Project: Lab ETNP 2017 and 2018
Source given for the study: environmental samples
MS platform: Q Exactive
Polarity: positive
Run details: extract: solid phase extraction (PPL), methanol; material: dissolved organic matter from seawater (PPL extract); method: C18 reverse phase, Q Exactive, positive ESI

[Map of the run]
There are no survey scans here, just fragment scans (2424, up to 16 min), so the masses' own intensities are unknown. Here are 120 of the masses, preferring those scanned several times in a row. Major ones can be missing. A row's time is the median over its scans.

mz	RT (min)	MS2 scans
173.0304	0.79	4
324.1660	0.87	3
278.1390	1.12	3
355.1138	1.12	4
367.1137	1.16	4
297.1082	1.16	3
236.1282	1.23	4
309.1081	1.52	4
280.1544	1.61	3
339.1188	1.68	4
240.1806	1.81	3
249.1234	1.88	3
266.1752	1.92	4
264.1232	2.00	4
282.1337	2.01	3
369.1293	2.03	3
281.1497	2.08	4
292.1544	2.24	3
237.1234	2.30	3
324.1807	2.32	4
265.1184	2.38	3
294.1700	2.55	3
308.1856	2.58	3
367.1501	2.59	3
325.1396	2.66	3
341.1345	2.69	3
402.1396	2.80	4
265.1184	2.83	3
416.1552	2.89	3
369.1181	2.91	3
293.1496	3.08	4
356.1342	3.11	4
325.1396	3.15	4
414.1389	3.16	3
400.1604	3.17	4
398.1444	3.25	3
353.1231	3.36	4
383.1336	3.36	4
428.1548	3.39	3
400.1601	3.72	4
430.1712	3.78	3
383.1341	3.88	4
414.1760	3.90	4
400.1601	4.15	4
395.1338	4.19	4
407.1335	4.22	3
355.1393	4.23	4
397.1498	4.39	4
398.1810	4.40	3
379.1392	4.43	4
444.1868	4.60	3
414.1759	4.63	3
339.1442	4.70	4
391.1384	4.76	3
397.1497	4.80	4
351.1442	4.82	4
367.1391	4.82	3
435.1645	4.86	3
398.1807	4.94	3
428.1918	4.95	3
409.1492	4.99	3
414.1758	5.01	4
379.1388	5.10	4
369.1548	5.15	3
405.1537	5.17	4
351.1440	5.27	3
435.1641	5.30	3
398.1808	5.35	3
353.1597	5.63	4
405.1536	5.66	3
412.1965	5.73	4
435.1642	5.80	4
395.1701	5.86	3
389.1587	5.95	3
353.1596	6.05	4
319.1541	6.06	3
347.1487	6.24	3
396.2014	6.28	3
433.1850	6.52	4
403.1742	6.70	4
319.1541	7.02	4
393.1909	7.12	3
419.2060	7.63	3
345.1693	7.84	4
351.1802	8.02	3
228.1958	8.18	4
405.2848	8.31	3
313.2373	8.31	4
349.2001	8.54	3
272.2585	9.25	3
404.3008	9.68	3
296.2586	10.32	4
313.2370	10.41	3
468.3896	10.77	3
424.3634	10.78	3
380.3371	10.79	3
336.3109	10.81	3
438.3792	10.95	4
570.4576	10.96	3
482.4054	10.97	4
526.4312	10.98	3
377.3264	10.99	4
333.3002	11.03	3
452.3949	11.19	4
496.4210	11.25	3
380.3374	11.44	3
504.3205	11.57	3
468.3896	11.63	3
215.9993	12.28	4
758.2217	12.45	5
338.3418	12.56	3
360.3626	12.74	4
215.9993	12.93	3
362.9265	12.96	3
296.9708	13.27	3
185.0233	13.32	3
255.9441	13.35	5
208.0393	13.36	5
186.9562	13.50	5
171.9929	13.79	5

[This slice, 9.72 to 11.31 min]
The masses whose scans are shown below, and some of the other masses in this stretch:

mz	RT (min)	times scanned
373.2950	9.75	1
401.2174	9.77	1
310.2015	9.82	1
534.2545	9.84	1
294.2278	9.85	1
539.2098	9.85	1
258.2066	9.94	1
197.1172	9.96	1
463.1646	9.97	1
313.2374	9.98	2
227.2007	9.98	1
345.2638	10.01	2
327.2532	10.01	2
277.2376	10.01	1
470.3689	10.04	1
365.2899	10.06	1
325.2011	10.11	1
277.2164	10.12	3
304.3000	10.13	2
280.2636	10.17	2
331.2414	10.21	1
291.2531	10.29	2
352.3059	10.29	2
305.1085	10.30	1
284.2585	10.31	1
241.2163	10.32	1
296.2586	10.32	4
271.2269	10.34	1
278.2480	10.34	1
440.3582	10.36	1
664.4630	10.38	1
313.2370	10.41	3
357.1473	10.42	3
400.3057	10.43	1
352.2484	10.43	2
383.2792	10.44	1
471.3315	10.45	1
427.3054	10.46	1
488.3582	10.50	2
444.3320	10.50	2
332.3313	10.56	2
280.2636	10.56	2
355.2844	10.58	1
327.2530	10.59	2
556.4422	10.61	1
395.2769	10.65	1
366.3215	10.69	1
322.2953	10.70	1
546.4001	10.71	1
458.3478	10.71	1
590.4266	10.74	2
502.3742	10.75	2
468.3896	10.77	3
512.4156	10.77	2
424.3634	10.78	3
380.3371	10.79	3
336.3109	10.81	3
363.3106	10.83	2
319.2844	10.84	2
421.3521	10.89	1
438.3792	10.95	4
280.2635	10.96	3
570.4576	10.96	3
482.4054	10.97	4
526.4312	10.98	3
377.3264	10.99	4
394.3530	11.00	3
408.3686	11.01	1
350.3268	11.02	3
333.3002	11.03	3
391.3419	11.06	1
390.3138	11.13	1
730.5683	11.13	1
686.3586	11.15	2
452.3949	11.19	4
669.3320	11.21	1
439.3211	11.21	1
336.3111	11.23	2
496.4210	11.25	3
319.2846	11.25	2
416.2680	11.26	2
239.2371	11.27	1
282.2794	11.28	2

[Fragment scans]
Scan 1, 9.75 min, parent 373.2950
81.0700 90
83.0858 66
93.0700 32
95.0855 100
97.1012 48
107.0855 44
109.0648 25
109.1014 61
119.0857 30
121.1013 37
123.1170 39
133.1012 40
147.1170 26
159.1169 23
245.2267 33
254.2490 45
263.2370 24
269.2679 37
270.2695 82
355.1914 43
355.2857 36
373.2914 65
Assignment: Assigned ions: 95.0855 C7H11+, 83.0858 C6H11+, 81.0700 C6H9+. Ion C21H41O5+, likely [M+H]+ of C21H40O5; structure open.

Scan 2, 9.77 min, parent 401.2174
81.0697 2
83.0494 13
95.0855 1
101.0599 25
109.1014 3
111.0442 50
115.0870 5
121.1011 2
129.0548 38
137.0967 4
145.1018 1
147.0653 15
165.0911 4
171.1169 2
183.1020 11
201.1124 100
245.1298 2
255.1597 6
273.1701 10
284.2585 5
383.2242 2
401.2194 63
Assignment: Assigned ions: 201.1124 C10H17O4+, 129.0548 C6H9O3+, 111.0442 C6H7O2+, 101.0599 C5H9O2+. The ion is C20H33O8+.

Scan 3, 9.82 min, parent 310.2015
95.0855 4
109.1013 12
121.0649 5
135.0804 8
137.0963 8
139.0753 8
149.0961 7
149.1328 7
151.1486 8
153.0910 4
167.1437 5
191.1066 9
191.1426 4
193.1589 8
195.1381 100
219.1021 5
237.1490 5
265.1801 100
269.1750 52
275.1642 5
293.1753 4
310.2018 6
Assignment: Assigned product ions: 269.1750 C15H25O4+, 265.1801 C16H25O3+, 195.1381 C12H19O2+. The ion is C17H28NO4+.

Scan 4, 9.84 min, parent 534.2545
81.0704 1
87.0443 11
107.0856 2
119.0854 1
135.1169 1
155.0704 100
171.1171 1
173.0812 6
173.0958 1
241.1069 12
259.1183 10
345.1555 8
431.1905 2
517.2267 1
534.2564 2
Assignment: Tentatively CC1CC(=O)OC(C)CC(=O)OC(C)CC(=O)OC(C)CC(=O)OC(C)CC(=O)OC(C)CC(=O)O1 (C24H36O12, [M+NH4]+).
Candidates for C24H36O12 [M+NH4]+, with the chance of each:
  CC1CC(=O)OC(C)CC(=O)OC(C)CC(=O)OC(C)CC(=O)OC(C)CC(=O)OC(C)CC(=O)O1 61%
  CCC1OC(=O)C(CC)OC(=O)C(CC)OC(=O)C(CC)OC(=O)C(CC)OC(=O)C(CC)OC1=O 9%
  something else 30%

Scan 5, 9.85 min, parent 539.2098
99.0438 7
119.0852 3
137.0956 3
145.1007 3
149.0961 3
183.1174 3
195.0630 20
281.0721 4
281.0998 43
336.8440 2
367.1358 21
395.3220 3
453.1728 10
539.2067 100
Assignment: Appears at about the same time as scan 4, and the two masses fit one molecule, C24H36O12, as [M+NH4]+ there and [M+Na]+ here. Going by this scan only: Small ions: 149.0961 C10H13O+, 119.0852 C9H11+, 99.0438 C5H7O2+.

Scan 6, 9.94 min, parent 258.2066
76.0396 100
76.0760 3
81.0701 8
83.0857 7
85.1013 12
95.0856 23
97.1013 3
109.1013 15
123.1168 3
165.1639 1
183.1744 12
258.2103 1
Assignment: The precursor loses C2H5NO2 (glycine) to 183.1744. Formula C14H27NO3, ion [M+H]+. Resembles N-Lauroylglycine (CCCCCCCCCCCC(=O)NCC(=O)O) but not peak for peak; possibly an isomer. Branching and double-bond position are not determined by this spectrum.

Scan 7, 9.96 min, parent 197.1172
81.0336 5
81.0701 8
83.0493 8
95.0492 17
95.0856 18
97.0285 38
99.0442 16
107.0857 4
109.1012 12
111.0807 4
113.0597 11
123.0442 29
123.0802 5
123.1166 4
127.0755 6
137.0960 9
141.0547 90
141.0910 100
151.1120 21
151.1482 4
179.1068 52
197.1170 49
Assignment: Fragment formulas: 179.1068 C11H15O2+, 151.1120 C10H15O+, 141.0910 C8H13O2+, 141.0547 C7H9O3+, 123.0442 C7H7O2+, 97.0285 C5H5O2+. The ion is C11H17O3+.

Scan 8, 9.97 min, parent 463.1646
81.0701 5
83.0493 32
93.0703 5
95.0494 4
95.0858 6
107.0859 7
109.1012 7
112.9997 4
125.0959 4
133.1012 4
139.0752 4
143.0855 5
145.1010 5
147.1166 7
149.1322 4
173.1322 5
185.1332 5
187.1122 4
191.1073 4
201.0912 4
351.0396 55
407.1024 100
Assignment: Best ion formula, uncertain: C20H33O8P2+. A better scan would help confirm this.
Candidates for C20H32O8P2 [M+H]+, with the chance of each:
  COP1(=O)OCC2(CO1)COP(=O)(Oc1ccc(C(C)(C)C)cc1C(C)(C)C)OC2 (in silico) 10%
  something else 90%

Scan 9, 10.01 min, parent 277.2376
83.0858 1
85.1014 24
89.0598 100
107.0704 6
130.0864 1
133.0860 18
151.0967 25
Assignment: Peaks explained: 151.0967 C6H15O4+, 85.1014 C6H13+. The ion is C15H33O4+. Class: Organooxygen compounds.

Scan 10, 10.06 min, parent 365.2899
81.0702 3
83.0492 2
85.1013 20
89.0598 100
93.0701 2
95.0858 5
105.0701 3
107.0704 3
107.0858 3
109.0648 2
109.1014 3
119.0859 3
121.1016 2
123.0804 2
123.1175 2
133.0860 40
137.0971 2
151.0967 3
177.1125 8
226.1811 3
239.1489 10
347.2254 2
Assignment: Peaks explained: 133.0860 C6H13O3+, 89.0598 C4H9O2+, 85.1013 C6H13+. Ion C19H41O6+, likely [M+H]+ of C19H40O6; structure open.
Candidates for C19H40O6 [M+H]+, with the chance of each:
  3,6,9,12,15-Pentaoxatetracosan-1-ol, CCCCCCCCCOCCOCCOCCOCCOCCO 44%
  CCCCCC(C)CCOCCOCCOCCOCCOCCO 6%
  CCCCCCC(C)COCCOCCOCCOCCOCCO 4%
  CC(C)CCCCCCOCCOCCOCCOCCOCCO 4%
  CCC(C)CCCCCOCCOCCOCCOCCOCCO 3%
  something else 39%

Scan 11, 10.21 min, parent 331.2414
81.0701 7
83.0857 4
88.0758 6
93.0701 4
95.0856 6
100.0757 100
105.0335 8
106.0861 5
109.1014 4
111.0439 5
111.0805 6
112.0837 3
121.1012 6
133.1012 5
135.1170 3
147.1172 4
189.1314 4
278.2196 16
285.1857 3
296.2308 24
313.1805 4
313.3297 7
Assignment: Small ions: 111.0805 C7H11O+, 100.0757 C5H10NO+, 95.0856 C7H11+, 88.0758 C4H10NO+, 81.0701 C6H9+.

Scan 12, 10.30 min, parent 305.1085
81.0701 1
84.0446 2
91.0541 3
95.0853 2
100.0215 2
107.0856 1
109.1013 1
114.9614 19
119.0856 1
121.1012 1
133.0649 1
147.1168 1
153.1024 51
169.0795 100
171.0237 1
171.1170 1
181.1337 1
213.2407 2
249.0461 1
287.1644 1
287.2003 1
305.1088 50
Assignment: Fragment formulas: 169.0795 C8H13N2S+, 114.9614 H4O3PS+. diazinon, CCOP(=S)(OCC)Oc1cc(C)nc(C(C)C)n1; C12H21N2O3PS, [M+H]+. No standard was run.
Candidates for C12H21N2O3PS [M+H]+, with the chance of each:
  diazinon, CCOP(=S)(OCC)Oc1cc(C)nc(C(C)C)n1 92%
  something else 8%

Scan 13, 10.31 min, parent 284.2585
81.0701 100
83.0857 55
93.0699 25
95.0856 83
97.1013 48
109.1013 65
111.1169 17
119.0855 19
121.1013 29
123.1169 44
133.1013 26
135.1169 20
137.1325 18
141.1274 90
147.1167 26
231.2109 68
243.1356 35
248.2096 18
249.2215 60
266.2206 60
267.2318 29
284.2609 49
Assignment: The ion is C17H34NO2+.

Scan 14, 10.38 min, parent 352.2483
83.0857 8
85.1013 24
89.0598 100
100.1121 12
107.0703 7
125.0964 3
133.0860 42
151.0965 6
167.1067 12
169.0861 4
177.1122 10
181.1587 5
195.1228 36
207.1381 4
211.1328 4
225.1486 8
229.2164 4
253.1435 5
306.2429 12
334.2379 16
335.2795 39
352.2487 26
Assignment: Fragment formulas: 334.2379 C20H32NO3+, 85.1013 C6H13+. Ion C20H34NO4+, likely [M+NH4]+ of C20H30O4; structure open.

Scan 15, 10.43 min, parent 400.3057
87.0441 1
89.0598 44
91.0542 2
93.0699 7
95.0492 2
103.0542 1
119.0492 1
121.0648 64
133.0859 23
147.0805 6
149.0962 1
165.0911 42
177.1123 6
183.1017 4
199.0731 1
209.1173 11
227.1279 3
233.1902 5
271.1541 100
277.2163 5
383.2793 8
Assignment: Assigned product ions: 271.1541 C14H23O5+, 121.0648 C8H9O+. [M+NH4]+ of C22H38O5, probably Triton X-45(n=4), CC(C)(C)CC(C)(C)c1ccc(OCCOCCOCCOCCO)cc1. Class: Benzene and substituted derivatives.
Candidates for C22H38O5 [M+NH4]+, with the chance of each:
  Triton X-45(n=4), CC(C)(C)CC(C)(C)c1ccc(OCCOCCOCCOCCO)cc1 79%
  something else 21%

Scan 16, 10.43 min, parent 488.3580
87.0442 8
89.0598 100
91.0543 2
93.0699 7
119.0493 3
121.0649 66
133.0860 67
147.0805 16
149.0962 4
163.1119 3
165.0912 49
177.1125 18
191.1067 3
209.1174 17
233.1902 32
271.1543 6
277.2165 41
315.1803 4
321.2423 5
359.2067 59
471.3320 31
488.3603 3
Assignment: Fragment formulas: 359.2067 C18H31O7+, 165.0912 C10H13O2+, 121.0649 C8H9O+. [M+NH4]+ of C26H46O7, probably CC(C)(C)CC(C)(C)c1ccc(OCCOCCOCCOCCOCCOCCO)cc1.
Candidates for C26H46O7 [M+NH4]+, with the chance of each:
  CC(C)(C)CC(C)(C)c1ccc(OCCOCCOCCOCCOCCOCCO)cc1 78%
  something else 22%

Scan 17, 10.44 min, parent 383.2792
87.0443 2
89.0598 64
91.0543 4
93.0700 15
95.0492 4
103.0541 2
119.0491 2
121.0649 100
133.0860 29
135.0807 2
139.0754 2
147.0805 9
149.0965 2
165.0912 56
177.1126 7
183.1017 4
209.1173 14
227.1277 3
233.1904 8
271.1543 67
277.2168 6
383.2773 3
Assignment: Elutes with scan 15, and together they fit one molecule, C22H38O5, as [M+NH4]+ there and [M+H]+ here. So this ion is probably C22H39O5+.

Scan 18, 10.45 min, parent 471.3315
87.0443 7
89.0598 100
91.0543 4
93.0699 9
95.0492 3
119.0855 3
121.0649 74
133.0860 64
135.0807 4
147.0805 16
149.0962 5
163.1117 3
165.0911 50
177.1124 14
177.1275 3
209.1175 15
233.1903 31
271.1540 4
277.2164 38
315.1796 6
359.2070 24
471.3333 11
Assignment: Comes out with scan 16, and the two masses fit one molecule, C26H46O7, as [M+NH4]+ there and [M+H]+ here. So this ion is probably C26H47O7+.

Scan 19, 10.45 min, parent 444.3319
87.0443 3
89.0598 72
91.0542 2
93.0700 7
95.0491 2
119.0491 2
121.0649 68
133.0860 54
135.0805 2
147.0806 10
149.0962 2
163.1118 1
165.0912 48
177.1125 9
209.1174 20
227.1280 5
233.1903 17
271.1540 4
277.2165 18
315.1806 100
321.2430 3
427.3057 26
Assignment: [M+NH4]+ of C24H42O6, probably CC(C)(C)CC(C)(C)c1ccc(OCCOCCOCCOCCOCCO)cc1.
Candidates for C24H42O6 [M+NH4]+, with the chance of each:
  CC(C)(C)CC(C)(C)c1ccc(OCCOCCOCCOCCOCCO)cc1 77%
  something else 23%

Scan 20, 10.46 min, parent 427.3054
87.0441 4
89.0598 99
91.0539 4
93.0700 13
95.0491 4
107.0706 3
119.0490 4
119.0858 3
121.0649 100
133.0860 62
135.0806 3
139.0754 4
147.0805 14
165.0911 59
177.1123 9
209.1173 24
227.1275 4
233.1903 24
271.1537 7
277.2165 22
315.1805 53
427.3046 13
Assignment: Elutes with scan 19, and together they fit one molecule, C24H42O6, as [M+NH4]+ there and [M+H]+ here. That would make the ion C24H43O6+.

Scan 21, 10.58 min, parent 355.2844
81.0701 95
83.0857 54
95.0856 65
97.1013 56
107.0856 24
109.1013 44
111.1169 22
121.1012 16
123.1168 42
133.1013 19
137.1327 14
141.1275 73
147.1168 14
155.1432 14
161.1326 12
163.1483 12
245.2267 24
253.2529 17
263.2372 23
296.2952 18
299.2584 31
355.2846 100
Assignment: The ion is C21H39O4+.

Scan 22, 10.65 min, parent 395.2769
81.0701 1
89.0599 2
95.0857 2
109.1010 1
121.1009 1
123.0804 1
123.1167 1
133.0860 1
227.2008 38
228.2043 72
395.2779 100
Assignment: Best ion formula, uncertain: C21H40NaO5+. This ion alone may not settle the call.

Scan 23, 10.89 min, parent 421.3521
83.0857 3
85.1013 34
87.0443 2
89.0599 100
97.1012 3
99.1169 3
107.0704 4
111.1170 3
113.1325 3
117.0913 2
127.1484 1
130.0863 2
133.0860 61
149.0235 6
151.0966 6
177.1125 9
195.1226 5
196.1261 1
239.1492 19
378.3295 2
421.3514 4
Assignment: Ion C23H49O6+, likely [M+H]+ of C23H48O6; structure open. Class: Organooxygen compounds.

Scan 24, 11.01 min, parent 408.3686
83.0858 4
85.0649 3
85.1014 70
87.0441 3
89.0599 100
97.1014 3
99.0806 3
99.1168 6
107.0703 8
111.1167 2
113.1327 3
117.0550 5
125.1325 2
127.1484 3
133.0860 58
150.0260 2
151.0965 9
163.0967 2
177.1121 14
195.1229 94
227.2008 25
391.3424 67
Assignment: Assigned product ions: 391.3424 C22H47O5+, 195.1229 C8H19O5+, 151.0965 C6H15O4+, 85.1014 C6H13+. [M+NH4]+ of C22H46O5; a weak lead is 2-[2-[2-(2-tetradecoxyethoxy)ethoxy]ethoxy]ethanol, CCCCCCCCCCCCCCOCCOCCOCCOCCO or something close to it.

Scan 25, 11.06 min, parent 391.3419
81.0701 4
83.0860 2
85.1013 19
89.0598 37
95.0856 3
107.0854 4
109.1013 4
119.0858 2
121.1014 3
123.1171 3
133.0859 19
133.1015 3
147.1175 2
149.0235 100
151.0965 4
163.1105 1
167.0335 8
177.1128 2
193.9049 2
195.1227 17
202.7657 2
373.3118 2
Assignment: Comes out with scan 24, and together they fit one molecule, C22H46O5, as [M+NH4]+ there and [M+H]+ here. That would make the ion C22H47O5+.

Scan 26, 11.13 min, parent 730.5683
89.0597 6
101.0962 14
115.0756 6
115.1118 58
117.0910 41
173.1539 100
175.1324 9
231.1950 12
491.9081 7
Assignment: Assigned product ions: 173.1539 C10H21O2+, 117.0910 C6H13O2+, 115.1118 C7H15O+. Ion C37H80NO12+, likely [M+NH4]+ of C37H76O12; structure open.
Candidates for C37H76O12 [M+NH4]+, with the chance of each:
  CCCCOCC(C)OCC(C)OCC(C)OCC(C)OCC(C)OCC(C)OCC(C)OCC(C)OCC(C)OCC(C)OCC(C)O 38%
  CCCCOC(C)COC(C)COC(C)COC(C)COC(C)COC(C)COC(C)COC(C)COC(C)COC(C)COC(C)CO 13%
  CCCCOCCCOCCCOCCCOCCCOCCCOCCCOCCCOCCCOCCCOCCCOCCCO 3%
  something else 46%

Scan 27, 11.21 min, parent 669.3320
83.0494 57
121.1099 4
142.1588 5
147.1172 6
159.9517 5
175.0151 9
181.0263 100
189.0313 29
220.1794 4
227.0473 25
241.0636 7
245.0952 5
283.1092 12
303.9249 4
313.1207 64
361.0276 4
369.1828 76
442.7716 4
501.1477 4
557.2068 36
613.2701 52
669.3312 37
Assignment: Fragment formulas: 369.1828 C19H30O5P+, 313.1207 C15H22O5P+, 181.0263 C5H10O5P+, 83.0494 C5H7O+. Ion C34H55O9P2+, likely [M+H]+ of C34H54O9P2; structure open.
Candidates for C34H54O9P2 [M+H]+, with the chance of each:
  COP(=O)(OCC1(CO)COP(=O)(Oc2ccc(C(C)(C)C)cc2C(C)(C)C)OC1)Oc1ccc(C(C)(C)C)cc1C(C)(C)C (in silico) 19%
  something else 81%

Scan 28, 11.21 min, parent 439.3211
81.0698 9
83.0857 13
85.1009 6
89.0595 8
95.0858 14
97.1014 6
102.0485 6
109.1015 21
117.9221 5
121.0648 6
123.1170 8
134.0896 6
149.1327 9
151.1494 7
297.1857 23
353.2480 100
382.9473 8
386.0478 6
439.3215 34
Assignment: Fragments: 353.2480 C24H33O2+, 297.1857 C20H25O2+. Best ion formula, uncertain: C29H43O3+.

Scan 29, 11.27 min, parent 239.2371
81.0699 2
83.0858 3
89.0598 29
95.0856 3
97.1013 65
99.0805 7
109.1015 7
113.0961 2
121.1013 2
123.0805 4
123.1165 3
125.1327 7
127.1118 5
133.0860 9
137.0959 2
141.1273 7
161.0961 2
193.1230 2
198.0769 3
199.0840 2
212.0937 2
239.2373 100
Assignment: Peaks explained: 141.1273 C9H17O+, 127.1118 C8H15O+, 125.1327 C9H17+, 109.1015 C8H13+, 99.0805 C6H11O+, 97.1013 C7H13+. Best ion formula, uncertain: C16H31O+.

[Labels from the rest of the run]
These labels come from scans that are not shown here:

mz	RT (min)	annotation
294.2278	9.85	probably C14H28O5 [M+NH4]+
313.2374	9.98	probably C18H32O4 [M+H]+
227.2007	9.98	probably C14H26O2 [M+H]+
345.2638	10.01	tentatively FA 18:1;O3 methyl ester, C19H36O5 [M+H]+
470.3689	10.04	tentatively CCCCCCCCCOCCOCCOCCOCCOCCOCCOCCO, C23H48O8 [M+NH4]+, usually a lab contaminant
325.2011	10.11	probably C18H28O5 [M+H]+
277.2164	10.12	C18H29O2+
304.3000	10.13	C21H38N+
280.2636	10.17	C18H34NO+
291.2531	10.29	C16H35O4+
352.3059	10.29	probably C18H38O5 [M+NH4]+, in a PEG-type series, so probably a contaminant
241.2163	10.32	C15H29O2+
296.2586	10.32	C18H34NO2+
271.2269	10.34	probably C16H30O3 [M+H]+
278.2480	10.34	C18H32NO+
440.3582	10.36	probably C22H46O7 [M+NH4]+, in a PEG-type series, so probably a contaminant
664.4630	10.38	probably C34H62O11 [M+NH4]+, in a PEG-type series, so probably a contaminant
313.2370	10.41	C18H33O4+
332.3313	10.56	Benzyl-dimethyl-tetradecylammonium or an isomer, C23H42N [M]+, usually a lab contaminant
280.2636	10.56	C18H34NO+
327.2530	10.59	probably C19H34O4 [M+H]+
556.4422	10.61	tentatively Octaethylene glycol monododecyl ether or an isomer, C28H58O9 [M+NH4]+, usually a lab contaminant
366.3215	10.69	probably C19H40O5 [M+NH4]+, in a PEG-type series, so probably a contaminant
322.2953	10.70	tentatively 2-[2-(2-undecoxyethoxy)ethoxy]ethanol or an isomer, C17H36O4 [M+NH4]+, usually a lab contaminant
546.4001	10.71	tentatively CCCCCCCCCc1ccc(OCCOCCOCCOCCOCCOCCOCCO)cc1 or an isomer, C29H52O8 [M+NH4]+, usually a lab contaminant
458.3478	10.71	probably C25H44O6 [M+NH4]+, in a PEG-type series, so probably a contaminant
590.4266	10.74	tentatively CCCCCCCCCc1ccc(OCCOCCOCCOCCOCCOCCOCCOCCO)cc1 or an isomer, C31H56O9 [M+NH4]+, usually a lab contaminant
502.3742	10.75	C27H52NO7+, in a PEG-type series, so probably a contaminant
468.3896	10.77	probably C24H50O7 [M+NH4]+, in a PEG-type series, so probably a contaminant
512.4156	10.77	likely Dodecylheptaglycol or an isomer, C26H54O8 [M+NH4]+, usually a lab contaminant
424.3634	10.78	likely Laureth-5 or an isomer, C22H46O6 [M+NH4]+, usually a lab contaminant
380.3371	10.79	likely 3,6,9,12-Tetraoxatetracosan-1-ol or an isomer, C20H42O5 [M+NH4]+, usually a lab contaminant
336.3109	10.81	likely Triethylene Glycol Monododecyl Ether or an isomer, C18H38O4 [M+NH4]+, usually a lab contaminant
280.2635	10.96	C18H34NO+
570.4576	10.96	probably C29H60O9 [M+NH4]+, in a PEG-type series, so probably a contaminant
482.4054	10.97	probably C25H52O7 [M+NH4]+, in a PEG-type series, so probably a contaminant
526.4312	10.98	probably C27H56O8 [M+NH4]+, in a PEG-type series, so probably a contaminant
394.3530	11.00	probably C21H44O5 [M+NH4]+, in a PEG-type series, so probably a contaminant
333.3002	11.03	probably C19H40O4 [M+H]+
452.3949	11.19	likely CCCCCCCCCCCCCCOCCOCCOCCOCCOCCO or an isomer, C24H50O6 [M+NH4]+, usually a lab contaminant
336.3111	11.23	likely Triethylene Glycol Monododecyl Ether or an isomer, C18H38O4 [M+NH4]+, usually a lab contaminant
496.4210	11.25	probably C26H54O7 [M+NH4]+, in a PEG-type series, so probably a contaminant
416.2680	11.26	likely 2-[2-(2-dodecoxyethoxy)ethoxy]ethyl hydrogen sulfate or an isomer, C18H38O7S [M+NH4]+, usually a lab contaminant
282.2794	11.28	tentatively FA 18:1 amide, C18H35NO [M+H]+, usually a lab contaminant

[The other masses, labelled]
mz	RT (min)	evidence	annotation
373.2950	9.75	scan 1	probably C21H40O5 [M+H]+
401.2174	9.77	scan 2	C20H33O8+
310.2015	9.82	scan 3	C17H28NO4+
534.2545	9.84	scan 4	tentatively CC1CC(=O)OC(C)CC(=O)OC(C)CC(=O)OC(C)CC(=O)OC(C)CC(=O)OC(C)CC(=O)O1, C24H36O12 [M+NH4]+, usually a lab contaminant
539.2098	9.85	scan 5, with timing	probably [M+Na]+ of the molecule that gives 534.2545 (C24H36O12), usually a lab contaminant
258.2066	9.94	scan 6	tentatively N-Lauroylglycine or an isomer, C14H27NO3 [M+H]+
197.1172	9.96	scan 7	C11H17O3+
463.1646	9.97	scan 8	tentatively C20H33O8P2+
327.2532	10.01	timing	probably [M+H-H2O]+ of the molecule that gives 345.2638 (tentatively FA 18:1;O3 methyl ester)
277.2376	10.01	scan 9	C15H33O4+
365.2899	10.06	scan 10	probably C19H40O6 [M+H]+
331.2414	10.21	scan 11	unknown
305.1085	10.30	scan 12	diazinon, C12H21N2O3PS [M+H]+
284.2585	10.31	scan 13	C17H34NO2+
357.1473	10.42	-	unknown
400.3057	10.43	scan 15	likely Triton X-45(n=4), C22H38O5 [M+NH4]+, usually a lab contaminant
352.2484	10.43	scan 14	probably C20H30O4 [M+NH4]+
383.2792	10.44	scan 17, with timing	probably [M+H]+ of the molecule that gives 400.3057 (likely Triton X-45(n=4)), usually a lab contaminant
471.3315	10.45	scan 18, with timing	probably [M+H]+ of the molecule that gives 488.3582 (C26H46O7), usually a lab contaminant
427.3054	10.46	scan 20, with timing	probably [M+H]+ of the molecule that gives 444.3320 (likely CC(C)(C)CC(C)(C)c1ccc(OCCOCCOCCOCCOCCO)cc1), usually a lab contaminant
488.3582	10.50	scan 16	likely CC(C)(C)CC(C)(C)c1ccc(OCCOCCOCCOCCOCCOCCO)cc1, C26H46O7 [M+NH4]+, usually a lab contaminant
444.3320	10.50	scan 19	likely CC(C)(C)CC(C)(C)c1ccc(OCCOCCOCCOCCOCCO)cc1, C24H42O6 [M+NH4]+, usually a lab contaminant
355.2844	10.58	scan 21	C21H39O4+
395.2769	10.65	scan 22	tentatively C21H40NaO5+
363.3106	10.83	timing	probably [M+H]+ of the molecule that gives 380.3371 (likely 3,6,9,12-Tetraoxatetracosan-1-ol or an isomer), usually a lab contaminant
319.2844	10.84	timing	probably [M+H]+ of the molecule that gives 336.3109 (likely Triethylene Glycol Monododecyl Ether or an isomer), usually a lab contaminant
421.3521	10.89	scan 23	probably C23H48O6 [M+H]+
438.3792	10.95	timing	probably [M+NH4]+ of the molecule that gives 421.3521 (C23H48O6)
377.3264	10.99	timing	probably [M+H]+ of the molecule that gives 394.3530 (C21H44O5), in a PEG-type series, so probably a contaminant
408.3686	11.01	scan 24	tentatively 2-[2-[2-(2-tetradecoxyethoxy)ethoxy]ethoxy]ethanol or an isomer, C22H46O5 [M+NH4]+, usually a lab contaminant
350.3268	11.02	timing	probably [M+NH4]+ of the molecule that gives 333.3002 (C19H40O4)
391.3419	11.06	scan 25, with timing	probably [M+H]+ of the molecule that gives 408.3686 (C22H46O5), usually a lab contaminant
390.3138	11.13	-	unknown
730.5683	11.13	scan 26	probably C37H76O12 [M+NH4]+
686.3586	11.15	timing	probably [M+NH4]+ of the molecule that gives 669.3320 (C34H54O9P2)
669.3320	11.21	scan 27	probably C34H54O9P2 [M+H]+
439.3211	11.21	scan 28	tentatively C29H43O3+
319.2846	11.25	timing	probably [M+H]+ of the molecule that gives 336.3111 (likely Triethylene Glycol Monododecyl Ether or an isomer), usually a lab contaminant
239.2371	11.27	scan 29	tentatively C16H31O+

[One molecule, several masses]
- At 9.84 min, 2 masses probably come from one molecule, tentatively CC1CC(=O)OC(C)CC(=O)OC(C)CC(=O)OC(C)CC(=O)OC(C)CC(=O)OC(C)CC(=O)O1 (C24H36O12), usually a lab contaminant: 534.2545 [M+NH4]+ and 539.2098 [M+Na]+.
- At 10.01 min, 2 masses probably come from one molecule, tentatively FA 18:1;O3 methyl ester (C19H36O5): 345.2638 [M+H]+ and 327.2532 [M+H-H2O]+.
- At 10.43 min, 2 masses probably come from one molecule, likely Triton X-45(n=4) (C22H38O5), usually a lab contaminant: 400.3057 [M+NH4]+ and 383.2792 [M+H]+.
- At 10.50 min, 2 masses probably come from one molecule, likely CC(C)(C)CC(C)(C)c1ccc(OCCOCCOCCOCCOCCOCCO)cc1 (C26H46O7), usually a lab contaminant: 488.3582 [M+NH4]+ and 471.3315 [M+H]+.
- At 10.50 min, 2 masses probably come from one molecule, likely CC(C)(C)CC(C)(C)c1ccc(OCCOCCOCCOCCOCCO)cc1 (C24H42O6), usually a lab contaminant: 444.3320 [M+NH4]+ and 427.3054 [M+H]+.
- At 10.79 min, 2 masses probably come from one molecule, likely 3,6,9,12-Tetraoxatetracosan-1-ol or an isomer (C20H42O5), usually a lab contaminant: 380.3371 [M+NH4]+ and 363.3106 [M+H]+.
- At 10.81 min, 2 masses probably come from one molecule, likely Triethylene Glycol Monododecyl Ether or an isomer (C18H38O4), usually a lab contaminant: 336.3109 [M+NH4]+ and 319.2844 [M+H]+.
- At 10.89 min, 2 masses probably come from one molecule, C23H48O6: 421.3521 [M+H]+ and 438.3792 [M+NH4]+.
- At 11.00 min, 2 masses probably come from one molecule, C21H44O5, in a PEG-type series, so probably a contaminant: 394.3530 [M+NH4]+ and 377.3264 [M+H]+.
- At 11.01 min, 2 masses probably come from one molecule, tentatively 2-[2-[2-(2-tetradecoxyethoxy)ethoxy]ethoxy]ethanol or an isomer (C22H46O5), usually a lab contaminant: 408.3686 [M+NH4]+ and 391.3419 [M+H]+.
- At 11.03 min, 2 masses probably come from one molecule, C19H40O4: 333.3002 [M+H]+ and 350.3268 [M+NH4]+.
- At 11.21 min, 2 masses probably come from one molecule, C34H54O9P2: 669.3320 [M+H]+ and 686.3586 [M+NH4]+.
- At 11.23 min, 2 masses probably come from one molecule, likely Triethylene Glycol Monododecyl Ether or an isomer (C18H38O4), usually a lab contaminant: 336.3111 [M+NH4]+ and 319.2846 [M+H]+.